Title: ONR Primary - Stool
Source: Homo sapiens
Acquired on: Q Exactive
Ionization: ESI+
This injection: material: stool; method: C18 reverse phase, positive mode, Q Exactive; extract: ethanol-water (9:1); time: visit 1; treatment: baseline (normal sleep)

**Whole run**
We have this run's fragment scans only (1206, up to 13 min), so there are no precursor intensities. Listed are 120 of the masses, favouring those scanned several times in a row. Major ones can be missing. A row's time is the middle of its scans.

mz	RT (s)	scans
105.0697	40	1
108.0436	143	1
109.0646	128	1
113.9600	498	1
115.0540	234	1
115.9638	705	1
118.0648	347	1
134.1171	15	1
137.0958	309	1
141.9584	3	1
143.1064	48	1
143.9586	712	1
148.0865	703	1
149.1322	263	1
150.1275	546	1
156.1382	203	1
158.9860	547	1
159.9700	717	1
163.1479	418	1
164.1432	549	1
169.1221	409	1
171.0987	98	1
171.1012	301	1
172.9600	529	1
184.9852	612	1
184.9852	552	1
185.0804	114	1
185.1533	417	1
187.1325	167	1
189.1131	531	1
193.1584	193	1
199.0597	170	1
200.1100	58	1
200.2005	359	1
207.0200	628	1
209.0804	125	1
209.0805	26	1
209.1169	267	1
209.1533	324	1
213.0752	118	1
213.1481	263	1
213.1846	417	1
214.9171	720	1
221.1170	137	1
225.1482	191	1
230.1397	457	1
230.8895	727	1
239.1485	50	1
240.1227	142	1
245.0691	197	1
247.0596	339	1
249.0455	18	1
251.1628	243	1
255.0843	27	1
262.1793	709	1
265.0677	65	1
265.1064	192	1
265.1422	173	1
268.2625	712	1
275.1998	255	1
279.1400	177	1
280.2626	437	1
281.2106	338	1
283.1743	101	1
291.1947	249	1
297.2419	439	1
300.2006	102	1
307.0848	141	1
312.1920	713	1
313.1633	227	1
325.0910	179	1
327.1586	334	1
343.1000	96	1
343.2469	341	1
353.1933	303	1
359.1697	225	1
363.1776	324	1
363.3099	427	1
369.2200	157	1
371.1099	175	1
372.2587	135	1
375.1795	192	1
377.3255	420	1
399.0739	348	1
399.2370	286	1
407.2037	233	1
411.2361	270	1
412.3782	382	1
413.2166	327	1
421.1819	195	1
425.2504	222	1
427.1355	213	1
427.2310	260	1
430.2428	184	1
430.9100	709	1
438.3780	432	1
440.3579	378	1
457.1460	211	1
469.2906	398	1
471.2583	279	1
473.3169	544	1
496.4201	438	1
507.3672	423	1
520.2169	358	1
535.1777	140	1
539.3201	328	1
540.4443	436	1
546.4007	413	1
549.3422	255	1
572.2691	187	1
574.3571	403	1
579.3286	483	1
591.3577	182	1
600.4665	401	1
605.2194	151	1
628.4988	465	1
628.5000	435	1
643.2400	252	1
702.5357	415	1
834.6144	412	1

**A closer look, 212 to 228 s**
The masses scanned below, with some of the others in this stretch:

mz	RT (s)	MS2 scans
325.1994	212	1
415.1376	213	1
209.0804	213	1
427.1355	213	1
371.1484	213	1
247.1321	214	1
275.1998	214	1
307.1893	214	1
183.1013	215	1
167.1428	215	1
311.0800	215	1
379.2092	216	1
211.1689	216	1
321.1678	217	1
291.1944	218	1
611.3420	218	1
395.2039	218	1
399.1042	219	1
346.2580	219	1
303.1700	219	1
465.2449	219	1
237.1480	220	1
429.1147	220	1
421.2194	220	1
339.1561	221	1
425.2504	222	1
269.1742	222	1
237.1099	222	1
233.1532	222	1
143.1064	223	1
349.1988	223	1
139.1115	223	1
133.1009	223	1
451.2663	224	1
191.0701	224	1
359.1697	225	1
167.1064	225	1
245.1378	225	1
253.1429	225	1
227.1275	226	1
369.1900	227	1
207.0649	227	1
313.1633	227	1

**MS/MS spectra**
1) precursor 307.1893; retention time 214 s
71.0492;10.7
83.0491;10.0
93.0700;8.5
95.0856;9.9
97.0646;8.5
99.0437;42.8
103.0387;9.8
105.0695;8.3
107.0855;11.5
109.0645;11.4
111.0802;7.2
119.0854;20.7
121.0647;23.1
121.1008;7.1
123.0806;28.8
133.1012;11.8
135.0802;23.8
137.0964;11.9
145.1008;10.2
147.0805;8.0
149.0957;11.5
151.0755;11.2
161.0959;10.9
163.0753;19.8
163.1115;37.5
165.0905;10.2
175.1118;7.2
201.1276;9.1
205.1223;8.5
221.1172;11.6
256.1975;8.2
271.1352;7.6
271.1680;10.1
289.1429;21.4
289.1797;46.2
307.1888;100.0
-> Ion formula C18H27O4+; adduct and structure open. Estimated probability 0.97.
Fragment ions: 71.0492 C4H7O+ | 83.0491 C5H7O+ | 93.0700 C7H9+ | 95.0856 C7H11+ | 97.0646 C6H9O+ | 99.0437 C5H7O2+ | 103.0387 C4H7O3+ | 105.0695 C8H9+ | 107.0855 C8H11+ | 109.0645 C7H9O+ | 111.0802 C7H11O+ | 119.0854 C9H11+ | 121.0647 C8H9O+ | 121.1008 C9H13+ | 123.0806 C8H11O+ | 133.1012 C10H13+ | 135.0802 C9H11O+ | 137.0964 C9H13O+ | 145.1008 C11H13+ | 147.0805 C10H11O+ | 149.0957 C10H13O+ | 151.0755 C9H11O2+ | 161.0959 C11H13O+ | 163.0753 C10H11O2+ | 163.1115 C11H15O+ | 165.0905 C10H13O2+ | 175.1118 C12H15O+ | 201.1276 C14H17O+ | 205.1223 C13H17O2+ | 221.1172 C13H17O3+ | 289.1797 C18H25O3+ | 307.1888 C18H27O4+ (precursor)

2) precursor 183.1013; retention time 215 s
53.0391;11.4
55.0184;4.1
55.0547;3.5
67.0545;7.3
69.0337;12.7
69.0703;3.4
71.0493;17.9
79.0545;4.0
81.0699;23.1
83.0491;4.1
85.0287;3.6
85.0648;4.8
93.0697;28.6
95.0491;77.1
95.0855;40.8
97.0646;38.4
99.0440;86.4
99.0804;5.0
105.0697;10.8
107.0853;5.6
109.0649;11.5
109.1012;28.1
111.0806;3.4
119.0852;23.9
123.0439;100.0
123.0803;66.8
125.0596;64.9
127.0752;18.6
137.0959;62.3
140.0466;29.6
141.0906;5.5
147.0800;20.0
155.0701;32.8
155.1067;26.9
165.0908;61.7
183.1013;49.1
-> Ion formula C10H15O3+; adduct and structure open. Estimated probability 1.00.
Fragment ions: 53.0391 C4H5+ | 55.0184 C3H3O+ | 67.0545 C5H7+ | 69.0337 C4H5O+ | 71.0493 C4H7O+ | 81.0699 C6H9+ | 83.0491 C5H7O+ | 85.0648 C5H9O+ | 93.0697 C7H9+ | 95.0491 C6H7O+ | 95.0855 C7H11+ | 97.0646 C6H9O+ | 99.0440 C5H7O2+ | 99.0804 C6H11O+ | 105.0697 C8H9+ | 107.0853 C8H11+ | 109.0649 C7H9O+ | 109.1012 C8H13+ | 119.0852 C9H11+ | 123.0439 C7H7O2+ | 123.0803 C8H11O+ | 125.0596 C7H9O2+ | 127.0752 C7H11O2+ | 137.0959 C9H13O+ | 140.0466 C7H8O3+• | 141.0906 C8H13O2+ | 147.0800 C10H11O+ | 155.0701 C8H11O3+ | 155.1067 C9H15O2+ | 165.0908 C10H13O2+ | 183.1013 C10H15O3+ (precursor)

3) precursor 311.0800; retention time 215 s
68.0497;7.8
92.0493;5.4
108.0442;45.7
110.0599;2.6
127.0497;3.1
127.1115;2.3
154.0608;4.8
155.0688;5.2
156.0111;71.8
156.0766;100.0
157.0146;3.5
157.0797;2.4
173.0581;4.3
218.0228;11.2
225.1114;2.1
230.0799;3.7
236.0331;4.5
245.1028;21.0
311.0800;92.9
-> [M+H]+, C12H14N4O4S, c1cc(N)ccc1S(=O)(=O)Nc1cc(OC)nc(OC)n1, Sulfadimethoxine [level 2] The isomer Sulfadoxine (COc1ncnc(NS(=O)(=O)c2ccc(N)cc2)c1OC) fits about as well.
Fragment ions: 92.0493 C6H6N+ | 108.0442 C6H6NO+ | 110.0599 C6H8NO+ | 127.0497 C5H7N2O2+ | 154.0608 C6H8N3O2+ | 156.0111 C6H6NO2S+ | 156.0766 C6H10N3O2+ | 218.0228 C6H8N3O4S+ | 245.1028 C12H13N4O2+ | 311.0800 C12H15N4O4S+ (precursor)

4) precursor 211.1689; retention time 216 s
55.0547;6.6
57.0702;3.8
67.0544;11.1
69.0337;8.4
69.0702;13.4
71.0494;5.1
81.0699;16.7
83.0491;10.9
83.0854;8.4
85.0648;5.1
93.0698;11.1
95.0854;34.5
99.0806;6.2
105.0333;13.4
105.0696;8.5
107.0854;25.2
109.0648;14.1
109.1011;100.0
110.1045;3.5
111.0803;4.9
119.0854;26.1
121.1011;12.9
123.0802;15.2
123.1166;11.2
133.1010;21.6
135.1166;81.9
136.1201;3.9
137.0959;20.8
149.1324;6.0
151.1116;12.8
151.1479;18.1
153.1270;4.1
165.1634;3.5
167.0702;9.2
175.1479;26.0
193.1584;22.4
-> Ion formula C13H23O2+; adduct and structure open. Estimated probability 1.00.
Fragment ions: 55.0547 C4H7+ | 67.0544 C5H7+ | 69.0337 C4H5O+ | 69.0702 C5H9+ | 71.0494 C4H7O+ | 81.0699 C6H9+ | 83.0491 C5H7O+ | 83.0854 C6H11+ | 85.0648 C5H9O+ | 93.0698 C7H9+ | 95.0854 C7H11+ | 99.0806 C6H11O+ | 105.0696 C8H9+ | 107.0854 C8H11+ | 109.0648 C7H9O+ | 109.1011 C8H13+ | 111.0803 C7H11O+ | 121.1011 C9H13+ | 123.0802 C8H11O+ | 123.1166 C9H15+ | 133.1010 C10H13+ | 135.1166 C10H15+ | 137.0959 C9H13O+ | 149.1324 C11H17+ | 151.1116 C10H15O+ | 151.1479 C11H19+ | 153.1270 C10H17O+ | 175.1479 C13H19+ | 193.1584 C13H21O+

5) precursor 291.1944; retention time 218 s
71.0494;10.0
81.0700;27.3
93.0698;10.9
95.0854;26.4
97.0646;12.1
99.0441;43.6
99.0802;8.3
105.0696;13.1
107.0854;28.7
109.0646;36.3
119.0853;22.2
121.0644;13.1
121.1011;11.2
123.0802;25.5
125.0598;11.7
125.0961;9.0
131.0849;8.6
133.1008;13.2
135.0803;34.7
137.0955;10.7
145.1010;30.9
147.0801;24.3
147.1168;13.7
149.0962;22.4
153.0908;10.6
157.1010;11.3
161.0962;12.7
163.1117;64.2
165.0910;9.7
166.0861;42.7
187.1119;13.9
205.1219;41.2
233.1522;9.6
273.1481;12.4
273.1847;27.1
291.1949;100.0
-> Ion formula C18H27O3+; adduct and structure open. Estimated probability 1.00.
Fragment ions: 71.0494 C4H7O+ | 81.0700 C6H9+ | 93.0698 C7H9+ | 95.0854 C7H11+ | 97.0646 C6H9O+ | 99.0441 C5H7O2+ | 99.0802 C6H11O+ | 105.0696 C8H9+ | 107.0854 C8H11+ | 109.0646 C7H9O+ | 119.0853 C9H11+ | 121.0644 C8H9O+ | 121.1011 C9H13+ | 123.0802 C8H11O+ | 125.0598 C7H9O2+ | 125.0961 C8H13O+ | 131.0849 C10H11+ | 133.1008 C10H13+ | 135.0803 C9H11O+ | 137.0955 C9H13O+ | 145.1010 C11H13+ | 147.0801 C10H11O+ | 147.1168 C11H15+ | 149.0962 C10H13O+ | 153.0908 C9H13O2+ | 157.1010 C12H13+ | 161.0962 C11H13O+ | 163.1117 C11H15O+ | 165.0910 C10H13O2+ | 187.1119 C13H15O+ | 205.1219 C13H17O2+ | 273.1847 C18H25O2+ | 291.1949 C18H27O3+ (precursor)

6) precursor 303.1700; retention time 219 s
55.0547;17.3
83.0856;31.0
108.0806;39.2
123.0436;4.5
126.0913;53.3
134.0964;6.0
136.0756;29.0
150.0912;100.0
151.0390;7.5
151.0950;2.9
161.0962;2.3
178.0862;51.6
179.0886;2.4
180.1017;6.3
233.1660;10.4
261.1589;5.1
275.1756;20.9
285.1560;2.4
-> Ion formula C17H23N2O3+; adduct and structure open. Estimated probability 0.99.
Fragment ions: 55.0547 C4H7+ | 83.0856 C6H11+ | 108.0806 C7H10N+ | 123.0436 C7H7O2+ | 126.0913 C7H12NO+ | 134.0964 C9H12N+ | 136.0756 C8H10NO+ | 150.0912 C9H12NO+ | 151.0390 C8H7O3+ | 178.0862 C10H12NO2+ | 180.1017 C10H14NO2+ | 261.1589 C15H21N2O2+ | 275.1756 C16H23N2O2+

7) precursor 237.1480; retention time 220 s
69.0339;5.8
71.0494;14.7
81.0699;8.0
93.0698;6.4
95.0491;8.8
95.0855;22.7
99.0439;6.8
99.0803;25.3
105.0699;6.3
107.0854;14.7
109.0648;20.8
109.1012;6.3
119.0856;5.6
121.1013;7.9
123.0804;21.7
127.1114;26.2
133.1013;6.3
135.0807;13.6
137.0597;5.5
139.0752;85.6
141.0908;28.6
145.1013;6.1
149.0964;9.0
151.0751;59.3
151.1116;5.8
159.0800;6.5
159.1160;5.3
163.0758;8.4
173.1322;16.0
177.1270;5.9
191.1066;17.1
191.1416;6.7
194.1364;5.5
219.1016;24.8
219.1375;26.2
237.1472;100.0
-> Ion formula C14H21O3+; adduct and structure open. Estimated probability 1.00.
Fragment ions: 69.0339 C4H5O+ | 71.0494 C4H7O+ | 81.0699 C6H9+ | 93.0698 C7H9+ | 95.0491 C6H7O+ | 95.0855 C7H11+ | 99.0439 C5H7O2+ | 99.0803 C6H11O+ | 105.0699 C8H9+ | 107.0854 C8H11+ | 109.0648 C7H9O+ | 109.1012 C8H13+ | 119.0856 C9H11+ | 121.1013 C9H13+ | 123.0804 C8H11O+ | 127.1114 C8H15O+ | 133.1013 C10H13+ | 135.0807 C9H11O+ | 137.0597 C8H9O2+ | 139.0752 C8H11O2+ | 141.0908 C8H13O2+ | 145.1013 C11H13+ | 149.0964 C10H13O+ | 151.0751 C9H11O2+ | 151.1116 C10H15O+ | 159.0800 C11H11O+ | 159.1160 C12H15+ | 163.0758 C10H11O2+ | 173.1322 C13H17+ | 177.1270 C12H17O+ | 191.1066 C12H15O2+ | 219.1375 C14H19O2+ | 237.1472 C14H21O3+ (precursor)

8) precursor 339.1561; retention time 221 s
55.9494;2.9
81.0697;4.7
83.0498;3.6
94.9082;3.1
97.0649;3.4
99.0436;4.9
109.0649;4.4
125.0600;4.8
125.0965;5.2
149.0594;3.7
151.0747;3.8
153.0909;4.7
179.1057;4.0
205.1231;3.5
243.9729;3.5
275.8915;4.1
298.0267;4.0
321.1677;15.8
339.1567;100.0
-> By mass alone: 153.0909 C9H13O2+, 125.0965 C8H13O+, 125.0600 C7H9O2+, 109.0649 C7H9O+, 99.0436 C5H7O2+, 97.0649 C6H9O+, 81.0697 C6H9+.

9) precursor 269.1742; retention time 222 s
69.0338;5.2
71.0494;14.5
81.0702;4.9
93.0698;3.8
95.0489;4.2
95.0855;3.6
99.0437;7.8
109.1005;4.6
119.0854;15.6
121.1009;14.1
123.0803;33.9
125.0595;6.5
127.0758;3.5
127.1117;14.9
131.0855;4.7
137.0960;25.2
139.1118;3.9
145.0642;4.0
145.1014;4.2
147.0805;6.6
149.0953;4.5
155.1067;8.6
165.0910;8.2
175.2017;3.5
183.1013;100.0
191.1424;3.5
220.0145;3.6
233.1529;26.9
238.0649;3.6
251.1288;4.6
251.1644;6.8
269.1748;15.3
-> Ion formula C15H25O4+; adduct and structure open. Estimated probability 1.00.
Fragment ions: 69.0338 C4H5O+ | 71.0494 C4H7O+ | 81.0702 C6H9+ | 95.0489 C6H7O+ | 99.0437 C5H7O2+ | 109.1005 C8H13+ | 119.0854 C9H11+ | 121.1009 C9H13+ | 123.0803 C8H11O+ | 125.0595 C7H9O2+ | 127.1117 C8H15O+ | 131.0855 C10H11+ | 137.0960 C9H13O+ | 145.1014 C11H13+ | 147.0805 C10H11O+ | 149.0953 C10H13O+ | 155.1067 C9H15O2+ | 165.0910 C10H13O2+ | 183.1013 C10H15O3+ | 233.1529 C15H21O2+ | 251.1644 C15H23O3+ | 269.1748 C15H25O4+ (precursor)

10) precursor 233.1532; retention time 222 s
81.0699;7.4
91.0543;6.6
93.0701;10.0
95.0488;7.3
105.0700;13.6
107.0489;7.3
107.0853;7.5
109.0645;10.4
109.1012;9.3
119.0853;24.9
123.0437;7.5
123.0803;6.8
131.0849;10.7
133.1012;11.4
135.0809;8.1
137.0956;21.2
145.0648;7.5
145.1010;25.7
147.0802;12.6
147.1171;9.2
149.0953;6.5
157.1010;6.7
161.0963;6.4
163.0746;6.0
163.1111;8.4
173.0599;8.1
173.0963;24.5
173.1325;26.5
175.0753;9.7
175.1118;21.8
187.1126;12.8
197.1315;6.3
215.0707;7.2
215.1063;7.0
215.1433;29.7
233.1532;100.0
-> Ion formula C15H21O2+; adduct and structure open. Estimated probability 1.00.
Fragment ions: 81.0699 C6H9+ | 91.0543 C7H7+ | 93.0701 C7H9+ | 95.0488 C6H7O+ | 105.0700 C8H9+ | 107.0489 C7H7O+ | 107.0853 C8H11+ | 109.0645 C7H9O+ | 109.1012 C8H13+ | 119.0853 C9H11+ | 123.0437 C7H7O2+ | 123.0803 C8H11O+ | 131.0849 C10H11+ | 133.1012 C10H13+ | 135.0809 C9H11O+ | 137.0956 C9H13O+ | 145.0648 C10H9O+ | 145.1010 C11H13+ | 147.0802 C10H11O+ | 147.1171 C11H15+ | 149.0953 C10H13O+ | 157.1010 C12H13+ | 161.0963 C11H13O+ | 163.0746 C10H11O2+ | 163.1111 C11H15O+ | 173.0963 C12H13O+ | 173.1325 C13H17+ | 175.0753 C11H11O2+ | 175.1118 C12H15O+ | 197.1315 C15H17+ | 215.1433 C15H19O+ | 233.1532 C15H21O2+ (precursor)

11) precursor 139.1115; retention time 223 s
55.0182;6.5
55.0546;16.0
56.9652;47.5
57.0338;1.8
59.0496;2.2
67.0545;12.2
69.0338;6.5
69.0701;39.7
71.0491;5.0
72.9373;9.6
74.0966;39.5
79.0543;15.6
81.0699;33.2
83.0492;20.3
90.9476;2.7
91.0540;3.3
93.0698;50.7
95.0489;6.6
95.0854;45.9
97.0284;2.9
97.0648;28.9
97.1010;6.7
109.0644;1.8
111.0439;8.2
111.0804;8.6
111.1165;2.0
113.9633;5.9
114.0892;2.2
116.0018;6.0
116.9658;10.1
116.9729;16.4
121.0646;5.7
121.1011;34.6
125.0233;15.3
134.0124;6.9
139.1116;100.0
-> Ion formula C9H15O+; adduct and structure open. Estimated probability 1.00.
Possible structures (probability): Trans,cis-2,6-Nonadienal, CCC=CCCC=CC=O as [M+H]+: 0.05 | 4-Hydroxynonenal, CCCCCC(O)C=CC=O as [M+H-H2O]+: 0.05 | 2-prop-2-enylcyclohexan-1-one, C=CCC1CCCCC1=O as [M+H]+: 0.03 | not listed: 0.87
Fragment ions: 55.0182 C3H3O+ | 55.0546 C4H7+ | 59.0496 C3H7O+ | 67.0545 C5H7+ | 69.0338 C4H5O+ | 69.0701 C5H9+ | 71.0491 C4H7O+ | 79.0543 C6H7+ | 81.0699 C6H9+ | 83.0492 C5H7O+ | 91.0540 C7H7+ | 93.0698 C7H9+ | 95.0489 C6H7O+ | 95.0854 C7H11+ | 97.0648 C6H9O+ | 97.1010 C7H13+ | 111.0804 C7H11O+ | 121.1011 C9H13+ | 139.1116 C9H15O+ (precursor)

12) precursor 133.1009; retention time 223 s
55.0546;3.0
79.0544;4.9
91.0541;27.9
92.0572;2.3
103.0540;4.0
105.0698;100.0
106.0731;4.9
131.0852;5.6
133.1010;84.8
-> Ion formula C10H13+; adduct and structure open. Estimated probability 1.00.
Fragment ions: 79.0544 C6H7+ | 91.0541 C7H7+ | 105.0698 C8H9+ | 133.1010 C10H13+ (precursor)

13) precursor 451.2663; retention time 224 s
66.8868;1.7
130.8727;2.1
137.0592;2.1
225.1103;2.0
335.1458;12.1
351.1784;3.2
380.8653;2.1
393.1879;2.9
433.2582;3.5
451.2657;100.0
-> Formula candidates: C23H40NaO7+, score 0.58. If right, neutral C23H40O7, [M+Na]+. Assuming C23H40NaO7+: assigned ions: 393.1879 C19H30NaO7+, 351.1784 C17H28NaO6+, 335.1458 C16H24NaO6+, 225.1103 C10H18NaO4+, 137.0592 C8H9O2+.

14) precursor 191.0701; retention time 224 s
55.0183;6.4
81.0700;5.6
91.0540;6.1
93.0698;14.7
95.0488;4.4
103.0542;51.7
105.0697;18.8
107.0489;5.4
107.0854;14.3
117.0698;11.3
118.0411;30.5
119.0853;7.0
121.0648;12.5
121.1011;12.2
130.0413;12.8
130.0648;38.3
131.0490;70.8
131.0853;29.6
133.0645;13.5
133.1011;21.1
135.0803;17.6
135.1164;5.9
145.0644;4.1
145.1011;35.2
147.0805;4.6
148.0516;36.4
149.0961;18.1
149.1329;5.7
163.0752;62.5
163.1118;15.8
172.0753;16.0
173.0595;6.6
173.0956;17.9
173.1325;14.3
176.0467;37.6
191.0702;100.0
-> Ion formula C11H11O3+; adduct and structure open. Estimated probability 1.00.
Fragment ions: 55.0183 C3H3O+ | 91.0540 C7H7+ | 93.0698 C7H9+ | 95.0488 C6H7O+ | 103.0542 C8H7+ | 105.0697 C8H9+ | 107.0489 C7H7O+ | 107.0854 C8H11+ | 117.0698 C9H9+ | 118.0411 C8H6O+• | 119.0853 C9H11+ | 121.0648 C8H9O+ | 130.0413 C9H6O+• | 131.0490 C9H7O+ | 133.0645 C9H9O+ | 135.0803 C9H11O+ | 145.0644 C10H9O+ | 147.0805 C10H11O+ | 148.0516 C9H8O2+• | 163.0752 C10H11O2+ | 173.0595 C11H9O2+ | 176.0467 C10H8O3+• | 191.0702 C11H11O3+ (precursor)

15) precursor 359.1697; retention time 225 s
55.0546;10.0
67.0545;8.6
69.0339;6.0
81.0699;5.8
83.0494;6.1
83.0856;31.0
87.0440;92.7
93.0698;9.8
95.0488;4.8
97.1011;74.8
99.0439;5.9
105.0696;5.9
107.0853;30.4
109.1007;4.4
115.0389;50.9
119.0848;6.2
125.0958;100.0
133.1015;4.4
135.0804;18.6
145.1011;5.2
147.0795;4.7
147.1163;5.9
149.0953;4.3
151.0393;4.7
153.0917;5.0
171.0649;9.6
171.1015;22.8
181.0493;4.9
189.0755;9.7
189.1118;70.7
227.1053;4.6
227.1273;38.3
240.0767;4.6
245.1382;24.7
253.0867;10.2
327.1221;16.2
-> Ion formula probably C17H27O8+.
Fragment ions: 55.0546 C4H7+ | 67.0545 C5H7+ | 69.0339 C4H5O+ | 81.0699 C6H9+ | 83.0494 C5H7O+ | 83.0856 C6H11+ | 87.0440 C4H7O2+ | 93.0698 C7H9+ | 95.0488 C6H7O+ | 97.1011 C7H13+ | 99.0439 C5H7O2+ | 105.0696 C8H9+ | 107.0853 C8H11+ | 109.1007 C8H13+ | 115.0389 C5H7O3+ | 119.0848 C9H11+ | 125.0958 C8H13O+ | 133.1015 C10H13+ | 135.0804 C9H11O+ | 145.1011 C11H13+ | 147.0795 C10H11O+ | 147.1163 C11H15+ | 149.0953 C10H13O+ | 151.0393 C8H7O3+ | 153.0917 C9H13O2+ | 171.0649 C8H11O4+ | 171.1015 C9H15O3+ | 181.0493 C9H9O4+ | 189.0755 C8H13O5+ | 189.1118 C9H17O4+ | 227.1273 C12H19O4+ | 245.1382 C12H21O5+

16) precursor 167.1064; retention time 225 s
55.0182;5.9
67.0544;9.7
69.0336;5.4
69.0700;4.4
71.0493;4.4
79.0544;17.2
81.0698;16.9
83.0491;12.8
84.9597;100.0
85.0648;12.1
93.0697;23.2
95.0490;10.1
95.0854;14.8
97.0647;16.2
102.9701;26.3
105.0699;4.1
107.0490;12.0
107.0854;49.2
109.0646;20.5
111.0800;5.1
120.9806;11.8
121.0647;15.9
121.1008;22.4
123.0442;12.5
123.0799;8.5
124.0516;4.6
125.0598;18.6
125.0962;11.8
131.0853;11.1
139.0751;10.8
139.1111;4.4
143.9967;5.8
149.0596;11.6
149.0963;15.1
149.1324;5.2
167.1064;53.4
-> C10H15O2+; most likely C10H14O2 as [M+H]+. No structure assigned. Estimated probability 0.81.
Fragment ions: 55.0182 C3H3O+ | 67.0544 C5H7+ | 69.0336 C4H5O+ | 69.0700 C5H9+ | 71.0493 C4H7O+ | 79.0544 C6H7+ | 81.0698 C6H9+ | 83.0491 C5H7O+ | 85.0648 C5H9O+ | 93.0697 C7H9+ | 95.0490 C6H7O+ | 95.0854 C7H11+ | 97.0647 C6H9O+ | 105.0699 C8H9+ | 107.0490 C7H7O+ | 107.0854 C8H11+ | 109.0646 C7H9O+ | 111.0800 C7H11O+ | 121.0647 C8H9O+ | 121.1008 C9H13+ | 123.0442 C7H7O2+ | 123.0799 C8H11O+ | 125.0598 C7H9O2+ | 125.0962 C8H13O+ | 131.0853 C10H11+ | 139.0751 C8H11O2+ | 139.1111 C9H15O+ | 149.0963 C10H13O+ | 167.1064 C10H15O2+ (precursor)

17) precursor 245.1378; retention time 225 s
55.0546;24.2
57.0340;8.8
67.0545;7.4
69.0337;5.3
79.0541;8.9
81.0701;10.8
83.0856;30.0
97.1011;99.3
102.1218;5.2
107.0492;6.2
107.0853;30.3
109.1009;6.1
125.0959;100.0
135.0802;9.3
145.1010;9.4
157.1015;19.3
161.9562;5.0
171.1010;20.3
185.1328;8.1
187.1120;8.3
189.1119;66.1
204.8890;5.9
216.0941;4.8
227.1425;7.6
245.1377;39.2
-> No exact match. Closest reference: Diethyl 2-methyl-3-oxosuccinate, CCOC(=O)C(=O)C(C)C(=O)OCC ([M+H]+ 203.0914), shifted by +42.0470 (+C3H6). Likely C12H20O5, observed as [M+H]+. Treat the relationship as a lead only.
Fragment ions: 55.0546 C4H7+ | 57.0340 C3H5O+ | 67.0545 C5H7+ | 69.0337 C4H5O+ | 79.0541 C6H7+ | 81.0701 C6H9+ | 83.0856 C6H11+ | 97.1011 C7H13+ | 107.0853 C8H11+ | 109.1009 C8H13+ | 125.0959 C8H13O+ | 135.0802 C9H11O+ | 171.1010 C9H15O3+ | 189.1119 C9H17O4+ | 245.1377 C12H21O5+ (precursor)

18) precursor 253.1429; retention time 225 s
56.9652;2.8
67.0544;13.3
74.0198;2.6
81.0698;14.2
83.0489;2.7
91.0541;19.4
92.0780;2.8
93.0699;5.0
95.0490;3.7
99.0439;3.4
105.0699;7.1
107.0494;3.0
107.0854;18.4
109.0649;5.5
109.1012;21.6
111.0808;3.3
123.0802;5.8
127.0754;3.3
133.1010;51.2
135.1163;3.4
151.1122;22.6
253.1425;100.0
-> Ion formula C14H21O4+; adduct and structure open. Estimated probability 0.99.
Fragment ions: 67.0544 C5H7+ | 81.0698 C6H9+ | 83.0489 C5H7O+ | 91.0541 C7H7+ | 93.0699 C7H9+ | 95.0490 C6H7O+ | 99.0439 C5H7O2+ | 105.0699 C8H9+ | 107.0494 C7H7O+ | 107.0854 C8H11+ | 109.0649 C7H9O+ | 109.1012 C8H13+ | 111.0808 C7H11O+ | 123.0802 C8H11O+ | 127.0754 C7H11O2+ | 133.1010 C10H13+ | 135.1163 C10H15+ | 151.1122 C10H15O+ | 253.1425 C14H21O4+ (precursor)

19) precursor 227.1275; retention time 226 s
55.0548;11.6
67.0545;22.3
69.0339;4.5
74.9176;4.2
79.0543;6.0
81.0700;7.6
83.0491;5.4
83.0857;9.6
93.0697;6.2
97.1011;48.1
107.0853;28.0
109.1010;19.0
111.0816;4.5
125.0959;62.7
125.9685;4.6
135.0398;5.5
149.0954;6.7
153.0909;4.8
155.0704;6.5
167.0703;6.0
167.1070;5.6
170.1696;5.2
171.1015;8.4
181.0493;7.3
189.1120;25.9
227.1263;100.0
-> Ion formula C12H19O4+; adduct and structure open. Estimated probability 1.00.
Fragment ions: 55.0548 C4H7+ | 67.0545 C5H7+ | 69.0339 C4H5O+ | 79.0543 C6H7+ | 81.0700 C6H9+ | 83.0491 C5H7O+ | 83.0857 C6H11+ | 93.0697 C7H9+ | 97.1011 C7H13+ | 107.0853 C8H11+ | 109.1010 C8H13+ | 125.0959 C8H13O+ | 149.0954 C10H13O+ | 153.0909 C9H13O2+ | 155.0704 C8H11O3+ | 167.0703 C9H11O3+ | 167.1070 C10H15O2+ | 171.1015 C9H15O3+ | 189.1120 C9H17O4+ | 227.1263 C12H19O4+ (precursor)

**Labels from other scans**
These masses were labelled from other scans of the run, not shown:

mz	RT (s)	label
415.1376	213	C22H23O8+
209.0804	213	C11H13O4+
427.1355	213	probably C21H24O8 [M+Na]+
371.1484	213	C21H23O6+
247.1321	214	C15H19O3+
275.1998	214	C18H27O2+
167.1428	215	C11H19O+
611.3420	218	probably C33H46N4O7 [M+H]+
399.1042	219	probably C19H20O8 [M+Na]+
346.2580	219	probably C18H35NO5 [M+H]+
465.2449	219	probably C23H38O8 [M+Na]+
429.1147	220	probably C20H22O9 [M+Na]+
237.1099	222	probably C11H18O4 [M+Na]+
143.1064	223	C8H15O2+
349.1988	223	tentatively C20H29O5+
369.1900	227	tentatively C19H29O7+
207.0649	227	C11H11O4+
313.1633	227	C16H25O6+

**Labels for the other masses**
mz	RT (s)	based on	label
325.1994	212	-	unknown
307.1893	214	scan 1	C18H27O4+
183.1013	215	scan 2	C10H15O3+
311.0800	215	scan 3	putatively Sulfadimethoxine or an isomer, C12H14N4O4S [M+H]+, often an added standard
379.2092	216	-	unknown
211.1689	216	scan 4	C13H23O2+
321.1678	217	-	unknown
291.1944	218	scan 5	C18H27O3+
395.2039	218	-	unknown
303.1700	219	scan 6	C17H23N2O3+
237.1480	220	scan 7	C14H21O3+
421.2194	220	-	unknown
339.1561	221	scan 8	unknown
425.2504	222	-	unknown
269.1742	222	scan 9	C15H25O4+
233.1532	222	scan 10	C15H21O2+
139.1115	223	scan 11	C9H15O+
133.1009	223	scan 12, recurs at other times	C10H13+ (perhaps background, or a peak's tail)
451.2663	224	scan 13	unknown
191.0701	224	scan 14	C11H11O3+
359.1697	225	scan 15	tentatively C17H27O8+
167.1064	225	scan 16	probably C10H14O2 [M+H]+
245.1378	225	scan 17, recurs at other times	probably C12H20O5 [M+H]+ (perhaps background, or a peak's tail)
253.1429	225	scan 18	C14H21O4+
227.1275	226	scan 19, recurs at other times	C12H19O4+ (perhaps background, or a peak's tail)